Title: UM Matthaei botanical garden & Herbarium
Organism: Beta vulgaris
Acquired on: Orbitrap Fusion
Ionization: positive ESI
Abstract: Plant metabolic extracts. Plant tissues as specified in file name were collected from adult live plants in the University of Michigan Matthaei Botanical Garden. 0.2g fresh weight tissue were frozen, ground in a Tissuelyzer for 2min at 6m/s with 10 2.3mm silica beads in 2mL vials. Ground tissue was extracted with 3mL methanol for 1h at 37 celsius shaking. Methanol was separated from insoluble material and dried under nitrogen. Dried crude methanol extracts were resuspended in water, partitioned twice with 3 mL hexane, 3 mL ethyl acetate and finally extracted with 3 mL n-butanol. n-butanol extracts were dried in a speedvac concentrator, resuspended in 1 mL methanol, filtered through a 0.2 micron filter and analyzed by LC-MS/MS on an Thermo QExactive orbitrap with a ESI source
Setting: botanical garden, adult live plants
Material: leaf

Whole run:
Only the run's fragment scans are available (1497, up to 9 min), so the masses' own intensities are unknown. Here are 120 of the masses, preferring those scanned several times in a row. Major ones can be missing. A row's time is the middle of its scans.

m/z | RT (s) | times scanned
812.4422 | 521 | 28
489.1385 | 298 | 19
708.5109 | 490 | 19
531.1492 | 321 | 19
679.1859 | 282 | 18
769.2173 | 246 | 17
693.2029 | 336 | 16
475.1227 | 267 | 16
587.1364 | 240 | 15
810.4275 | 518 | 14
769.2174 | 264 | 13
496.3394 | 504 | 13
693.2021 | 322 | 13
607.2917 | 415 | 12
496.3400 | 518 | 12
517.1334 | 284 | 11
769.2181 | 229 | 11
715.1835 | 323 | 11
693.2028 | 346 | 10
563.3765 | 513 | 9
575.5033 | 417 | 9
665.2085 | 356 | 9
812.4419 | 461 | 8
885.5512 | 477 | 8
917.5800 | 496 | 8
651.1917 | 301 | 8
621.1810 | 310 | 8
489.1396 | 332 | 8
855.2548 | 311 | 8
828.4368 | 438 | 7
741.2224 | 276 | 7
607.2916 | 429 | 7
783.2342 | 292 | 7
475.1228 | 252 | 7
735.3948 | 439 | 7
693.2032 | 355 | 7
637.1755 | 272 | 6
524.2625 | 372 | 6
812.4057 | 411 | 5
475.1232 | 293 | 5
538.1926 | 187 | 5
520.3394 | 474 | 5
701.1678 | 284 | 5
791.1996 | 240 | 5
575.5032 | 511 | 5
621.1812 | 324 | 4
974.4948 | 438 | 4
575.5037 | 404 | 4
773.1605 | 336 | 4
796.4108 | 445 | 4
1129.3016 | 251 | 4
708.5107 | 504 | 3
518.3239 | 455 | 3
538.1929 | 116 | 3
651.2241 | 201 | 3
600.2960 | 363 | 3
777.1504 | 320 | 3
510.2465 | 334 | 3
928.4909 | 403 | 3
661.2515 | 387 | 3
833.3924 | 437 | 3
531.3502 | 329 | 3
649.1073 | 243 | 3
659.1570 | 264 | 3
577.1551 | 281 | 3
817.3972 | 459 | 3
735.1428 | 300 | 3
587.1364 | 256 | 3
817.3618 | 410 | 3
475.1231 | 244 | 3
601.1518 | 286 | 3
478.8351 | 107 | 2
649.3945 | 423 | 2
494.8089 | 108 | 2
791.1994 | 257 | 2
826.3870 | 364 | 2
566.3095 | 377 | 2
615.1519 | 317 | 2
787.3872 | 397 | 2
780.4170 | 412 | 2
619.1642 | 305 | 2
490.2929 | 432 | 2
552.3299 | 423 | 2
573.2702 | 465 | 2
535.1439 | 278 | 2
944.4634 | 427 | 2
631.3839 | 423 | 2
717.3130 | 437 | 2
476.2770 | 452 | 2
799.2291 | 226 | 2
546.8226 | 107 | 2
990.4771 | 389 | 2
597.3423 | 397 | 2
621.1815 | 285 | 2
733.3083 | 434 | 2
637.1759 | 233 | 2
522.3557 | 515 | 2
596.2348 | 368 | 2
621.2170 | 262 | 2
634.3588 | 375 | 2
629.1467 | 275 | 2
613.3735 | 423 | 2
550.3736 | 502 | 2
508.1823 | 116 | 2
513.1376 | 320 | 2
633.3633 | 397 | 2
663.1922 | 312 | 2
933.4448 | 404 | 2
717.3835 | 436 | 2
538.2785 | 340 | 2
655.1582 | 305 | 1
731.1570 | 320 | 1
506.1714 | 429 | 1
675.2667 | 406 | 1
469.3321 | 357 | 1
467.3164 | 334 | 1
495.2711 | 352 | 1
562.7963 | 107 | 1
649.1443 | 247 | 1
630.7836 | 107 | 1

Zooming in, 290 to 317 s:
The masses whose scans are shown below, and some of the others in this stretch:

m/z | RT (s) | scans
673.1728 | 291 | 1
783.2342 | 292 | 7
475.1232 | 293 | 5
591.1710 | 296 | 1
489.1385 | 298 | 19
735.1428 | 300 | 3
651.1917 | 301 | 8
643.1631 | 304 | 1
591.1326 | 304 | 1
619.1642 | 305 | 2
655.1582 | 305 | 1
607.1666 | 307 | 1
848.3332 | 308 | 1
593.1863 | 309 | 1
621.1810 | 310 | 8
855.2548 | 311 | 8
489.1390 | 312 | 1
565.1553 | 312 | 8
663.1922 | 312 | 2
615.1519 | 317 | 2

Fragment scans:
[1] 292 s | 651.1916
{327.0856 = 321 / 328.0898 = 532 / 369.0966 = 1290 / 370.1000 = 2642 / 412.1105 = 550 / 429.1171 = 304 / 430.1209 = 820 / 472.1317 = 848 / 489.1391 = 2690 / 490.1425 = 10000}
Composition C30H35O16+; not identified further. A better scan would help confirm this.

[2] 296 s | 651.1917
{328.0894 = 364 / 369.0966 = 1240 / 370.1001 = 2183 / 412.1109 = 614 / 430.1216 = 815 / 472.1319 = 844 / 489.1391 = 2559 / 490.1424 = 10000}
Composition C30H35O16+; not identified further. A better scan would help confirm this.

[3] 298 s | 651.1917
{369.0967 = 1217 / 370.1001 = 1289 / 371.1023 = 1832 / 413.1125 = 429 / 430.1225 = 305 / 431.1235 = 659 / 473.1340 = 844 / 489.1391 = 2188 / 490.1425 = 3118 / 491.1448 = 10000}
Composition C30H35O16+; not identified further. A better scan would help confirm this. Much of the strong signal is not assigned to this ion.

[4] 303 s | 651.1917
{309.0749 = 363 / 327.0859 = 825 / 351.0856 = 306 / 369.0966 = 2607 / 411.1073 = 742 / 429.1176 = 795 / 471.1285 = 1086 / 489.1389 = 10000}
Ion C30H35O16+, likely [M+H]+ of C30H34O16; structure open.
Peaks:
- 489.1389 = C24H25O11+ (C6H10O5 lost)
- 471.1285 = C24H23O10+ (C6H12O6 lost)
- 429.1176 = C22H21O9+
- 411.1073 = C22H19O8+
- 369.0966 = C20H17O7+
- 327.0859 = C18H15O6+

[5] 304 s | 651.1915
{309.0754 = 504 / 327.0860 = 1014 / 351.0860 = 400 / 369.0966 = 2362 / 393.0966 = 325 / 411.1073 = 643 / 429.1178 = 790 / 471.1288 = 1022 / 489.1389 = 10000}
Ion C30H35O16+, likely [M+H]+ of C30H34O16; structure open. Likely class: Flavonoids.
Peaks:
- 489.1389 = C24H25O11+ (C6H10O5 lost)
- 471.1288 = C24H23O10+ (C6H12O6 lost)
- 429.1178 = C22H21O9+
- 411.1073 = C22H19O8+
- 369.0966 = C20H17O7+
- 351.0860 = C20H15O6+
- 327.0860 = C18H15O6+
- 309.0754 = C18H13O5+

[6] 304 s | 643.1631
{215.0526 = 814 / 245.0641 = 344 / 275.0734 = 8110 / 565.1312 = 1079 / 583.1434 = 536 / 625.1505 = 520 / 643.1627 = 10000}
Level 4: C29H32O15 | [M+Na]+.
Peaks:
- 643.1627 = C29H32NaO15+ precursor
- 625.1505 = C29H30NaO14+ (H2O lost)
- 583.1434 = C27H28NaO13+ (C2H4O2 lost)
- 565.1312 = C27H26NaO12+ (C2H6O3 lost)
- 275.0734 = C9H16NaO8+
- 245.0641 = C8H14NaO7+
- 215.0526 = C7H12NaO6+

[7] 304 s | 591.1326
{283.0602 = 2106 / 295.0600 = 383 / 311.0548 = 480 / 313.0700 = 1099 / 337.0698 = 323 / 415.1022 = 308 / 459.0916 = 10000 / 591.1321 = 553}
Tentative composition C27H27O15+. A better scan would help confirm this.
Peaks:
- 591.1321 = C27H27O15+ precursor
- 459.0916 = C22H19O11+ (C5H8O4 lost)
- 313.0700 = C17H13O6+
- 311.0548 = C17H11O6+
- 283.0602 = C16H11O5+

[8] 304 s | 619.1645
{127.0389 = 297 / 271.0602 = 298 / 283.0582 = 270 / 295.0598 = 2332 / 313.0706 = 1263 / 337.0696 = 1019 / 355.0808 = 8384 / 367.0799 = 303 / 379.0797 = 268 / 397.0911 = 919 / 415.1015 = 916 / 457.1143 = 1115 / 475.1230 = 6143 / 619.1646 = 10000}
Ion C29H31O15+, likely [M+H]+ of C29H30O15; structure open.
Peaks:
- 619.1646 = C29H31O15+ precursor
- 475.1230 = C23H23O11+ (C6H8O4 lost)
- 457.1143 = C23H21O10+ (C6H10O5 lost)
- 415.1015 = C21H19O9+
- 397.0911 = C21H17O8+
- 355.0808 = C19H15O7+
- 337.0696 = C19H13O6+
- 313.0706 = C17H13O6+
- 295.0598 = C17H11O5+

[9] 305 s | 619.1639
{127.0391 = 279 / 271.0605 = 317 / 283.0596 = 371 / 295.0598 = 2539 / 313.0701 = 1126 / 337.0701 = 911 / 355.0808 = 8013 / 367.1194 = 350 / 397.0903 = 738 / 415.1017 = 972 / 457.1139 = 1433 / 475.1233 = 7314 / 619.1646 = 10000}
Ion C29H31O15+, likely [M+H]+ of C29H30O15; structure open.
Peaks:
- 619.1646 = C29H31O15+ precursor
- 475.1233 = C23H23O11+ (C6H8O4 lost)
- 457.1139 = C23H21O10+ (C6H10O5 lost)
- 415.1017 = C21H19O9+
- 397.0903 = C21H17O8+
- 367.1194 = C21H19O6+
- 355.0808 = C19H15O7+
- 337.0701 = C19H13O6+
- 313.0701 = C17H13O6+
- 295.0598 = C17H11O5+
- 283.0596 = C16H11O5+

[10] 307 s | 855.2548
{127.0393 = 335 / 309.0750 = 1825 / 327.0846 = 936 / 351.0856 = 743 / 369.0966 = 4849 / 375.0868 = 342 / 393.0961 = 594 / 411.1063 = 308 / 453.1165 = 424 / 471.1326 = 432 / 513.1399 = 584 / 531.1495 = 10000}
Ion C38H47O22+, likely [M+H]+ of C38H46O22; structure open.
Peaks:
- 531.1495 = C26H27O12+
- 513.1399 = C26H25O11+
- 471.1326 = C17H27O15+
- 453.1165 = C24H21O9+
- 393.0961 = C22H17O7+
- 369.0966 = C20H17O7+
- 351.0856 = C20H15O6+
- 309.0750 = C18H13O5+

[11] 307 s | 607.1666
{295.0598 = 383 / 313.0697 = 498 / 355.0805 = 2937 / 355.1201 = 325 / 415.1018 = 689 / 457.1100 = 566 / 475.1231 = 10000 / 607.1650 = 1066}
Ion C28H31O15+, likely [M+H]+ of C28H30O15; structure open.
Peaks:
- 607.1650 = C28H31O15+ precursor
- 475.1231 = C23H23O11+ (C5H8O4 lost)
- 415.1018 = C21H19O9+ (C7H12O6 lost)
- 355.0805 = C19H15O7+
- 313.0697 = C17H13O6+

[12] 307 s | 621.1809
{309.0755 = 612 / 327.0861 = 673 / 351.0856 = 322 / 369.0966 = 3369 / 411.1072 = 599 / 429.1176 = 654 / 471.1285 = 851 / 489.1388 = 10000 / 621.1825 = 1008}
Ion C29H33O15+, likely [M+H]+ of C29H32O15; structure open.
Peaks:
- 621.1825 = C29H33O15+ precursor
- 489.1388 = C24H25O11+ (C5H8O4 lost)
- 471.1285 = C24H23O10+ (C5H10O5 lost)
- 429.1176 = C22H21O9+ (C7H12O6 lost)
- 411.1072 = C22H19O8+
- 369.0966 = C20H17O7+
- 327.0861 = C18H15O6+
- 309.0755 = C18H13O5+

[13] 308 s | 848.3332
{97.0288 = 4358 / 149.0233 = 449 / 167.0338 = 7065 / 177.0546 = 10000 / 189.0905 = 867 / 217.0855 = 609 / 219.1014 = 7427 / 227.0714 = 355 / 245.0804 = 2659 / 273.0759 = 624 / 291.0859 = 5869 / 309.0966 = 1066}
Ion C41H54NO18+, likely [M+NH4]+ of C41H50O18; structure open. Likely class: Lignan glycosides.
Peaks:
- 309.0966 = C15H17O7+
- 291.0859 = C15H15O6+
- 273.0759 = C15H13O5+
- 245.0804 = C14H13O4+
- 219.1014 = C13H15O3+
- 217.0855 = C13H13O3+
- 189.0905 = C12H13O2+
- 177.0546 = C10H9O3+
- 167.0338 = C8H7O4+
- 149.0233 = C8H5O3+
- 97.0288 = C5H5O2+

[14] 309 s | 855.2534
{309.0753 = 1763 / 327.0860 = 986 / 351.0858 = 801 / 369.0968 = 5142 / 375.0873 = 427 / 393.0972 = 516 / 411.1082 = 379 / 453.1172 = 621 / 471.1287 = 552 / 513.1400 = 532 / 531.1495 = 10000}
Ion C38H47O22+, likely [M+H]+ of C38H46O22; structure open.
Peaks:
- 531.1495 = C26H27O12+
- 513.1400 = C26H25O11+
- 471.1287 = C24H23O10+
- 453.1172 = C24H21O9+
- 393.0972 = C22H17O7+
- 375.0873 = C22H15O6+
- 369.0968 = C20H17O7+
- 351.0858 = C20H15O6+
- 327.0860 = C18H15O6+
- 309.0753 = C18H13O5+

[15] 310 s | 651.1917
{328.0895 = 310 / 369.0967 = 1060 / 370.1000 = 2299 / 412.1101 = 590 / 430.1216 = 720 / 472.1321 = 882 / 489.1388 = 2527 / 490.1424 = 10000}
Composition C30H35O16+; not identified further. A better scan would help confirm this.

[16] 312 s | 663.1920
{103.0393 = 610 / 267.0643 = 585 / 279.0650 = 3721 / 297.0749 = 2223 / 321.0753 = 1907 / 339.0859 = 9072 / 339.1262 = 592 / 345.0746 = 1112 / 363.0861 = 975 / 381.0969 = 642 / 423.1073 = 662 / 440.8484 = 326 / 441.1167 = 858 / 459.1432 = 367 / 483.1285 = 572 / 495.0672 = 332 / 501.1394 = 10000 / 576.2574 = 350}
Ion C31H35O16+, likely [M+H]+ of C31H34O16; structure open.
Peaks:
- 501.1394 = C25H25O11+ (C6H10O5 lost)
- 483.1285 = C25H23O10+ (C6H12O6 lost)
- 441.1167 = C23H21O9+
- 423.1073 = C23H19O8+
- 381.0969 = C21H17O7+
- 363.0861 = C21H15O6+
- 345.0746 = C21H13O5+
- 339.0859 = C19H15O6+
- 321.0753 = C19H13O5+
- 297.0749 = C17H13O5+
- 279.0650 = C17H11O4+
- 267.0643 = C16H11O4+
- 103.0393 = C4H7O3+

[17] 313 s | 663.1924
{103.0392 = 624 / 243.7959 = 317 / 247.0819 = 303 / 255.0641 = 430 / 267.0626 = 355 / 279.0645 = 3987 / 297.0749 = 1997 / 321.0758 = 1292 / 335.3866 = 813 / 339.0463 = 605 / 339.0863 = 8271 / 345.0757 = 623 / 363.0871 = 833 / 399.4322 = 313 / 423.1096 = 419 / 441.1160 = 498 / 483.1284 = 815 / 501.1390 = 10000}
Ion C31H35O16+, likely [M+H]+ of C31H34O16; structure open. Likely class: Isoflavonoids.
Peaks:
- 501.1390 = C25H25O11+ (C6H10O5 lost)
- 483.1284 = C25H23O10+ (C6H12O6 lost)
- 423.1096 = C23H19O8+
- 363.0871 = C21H15O6+
- 345.0757 = C21H13O5+
- 339.0863 = C19H15O6+
- 321.0758 = C19H13O5+
- 297.0749 = C17H13O5+
- 279.0645 = C17H11O4+
- 255.0641 = C15H11O4+
- 103.0392 = C4H7O3+

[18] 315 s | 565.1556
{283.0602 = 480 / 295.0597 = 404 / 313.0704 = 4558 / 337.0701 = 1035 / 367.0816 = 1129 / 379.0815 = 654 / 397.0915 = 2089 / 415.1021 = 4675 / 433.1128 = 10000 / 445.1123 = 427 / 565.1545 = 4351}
Ion C26H29O14+, likely [M+H]+ of C26H28O14; structure open.
Structure candidates for C26H28O14 [M+H]+, most likely first:
- O=c1cc(-c2ccc(O)cc2)oc2c(C3OC(CO)C(O)C(O)C3OC3OCC(O)C(O)C3O)c(O)cc(O)c12, p=34%
- Isovitexin 2''-O-arabinoside, O=c1cc(-c2ccc(O)cc2)oc2cc(O)c(C3OC(CO)C(O)C(O)C3OC3OCC(O)C(O)C3O)c(O)c12, p=13%
- none of these, p=53%
Peaks:
- 565.1545 = C26H29O14+ precursor
- 445.1123 = C22H21O10+ (C4H8O4 lost)
- 433.1128 = C21H21O10+ (C5H8O4 lost)
- 415.1021 = C21H19O9+ (C5H10O5 lost)
- 397.0915 = C21H17O8+ (C5H12O6 lost)
- 367.0816 = C20H15O7+ (C6H14O7 lost)
- 337.0701 = C19H13O6+
- 313.0704 = C17H13O6+
- 295.0597 = C17H11O5+
- 283.0602 = C16H11O5+

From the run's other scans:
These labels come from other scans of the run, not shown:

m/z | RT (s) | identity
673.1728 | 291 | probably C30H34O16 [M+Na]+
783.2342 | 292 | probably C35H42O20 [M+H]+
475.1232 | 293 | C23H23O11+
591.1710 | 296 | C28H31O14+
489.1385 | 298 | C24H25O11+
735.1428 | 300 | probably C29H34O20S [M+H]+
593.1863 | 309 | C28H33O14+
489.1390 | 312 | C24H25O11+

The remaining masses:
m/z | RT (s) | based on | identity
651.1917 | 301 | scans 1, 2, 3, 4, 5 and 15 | probably C30H34O16 [M+H]+
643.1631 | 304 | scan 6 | probably C29H32O15 [M+Na]+
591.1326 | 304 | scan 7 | tentatively C27H27O15+
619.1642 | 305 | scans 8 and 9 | probably C29H30O15 [M+H]+
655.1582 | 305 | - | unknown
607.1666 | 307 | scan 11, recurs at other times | probably C28H30O15 [M+H]+ (perhaps background, or a peak's tail)
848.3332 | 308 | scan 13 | probably C41H50O18 [M+NH4]+
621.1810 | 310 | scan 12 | probably C29H32O15 [M+H]+
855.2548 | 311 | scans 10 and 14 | probably C38H46O22 [M+H]+
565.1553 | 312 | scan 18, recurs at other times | probably C26H28O14 [M+H]+ (perhaps background, or a peak's tail)
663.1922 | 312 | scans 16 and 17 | probably C31H34O16 [M+H]+
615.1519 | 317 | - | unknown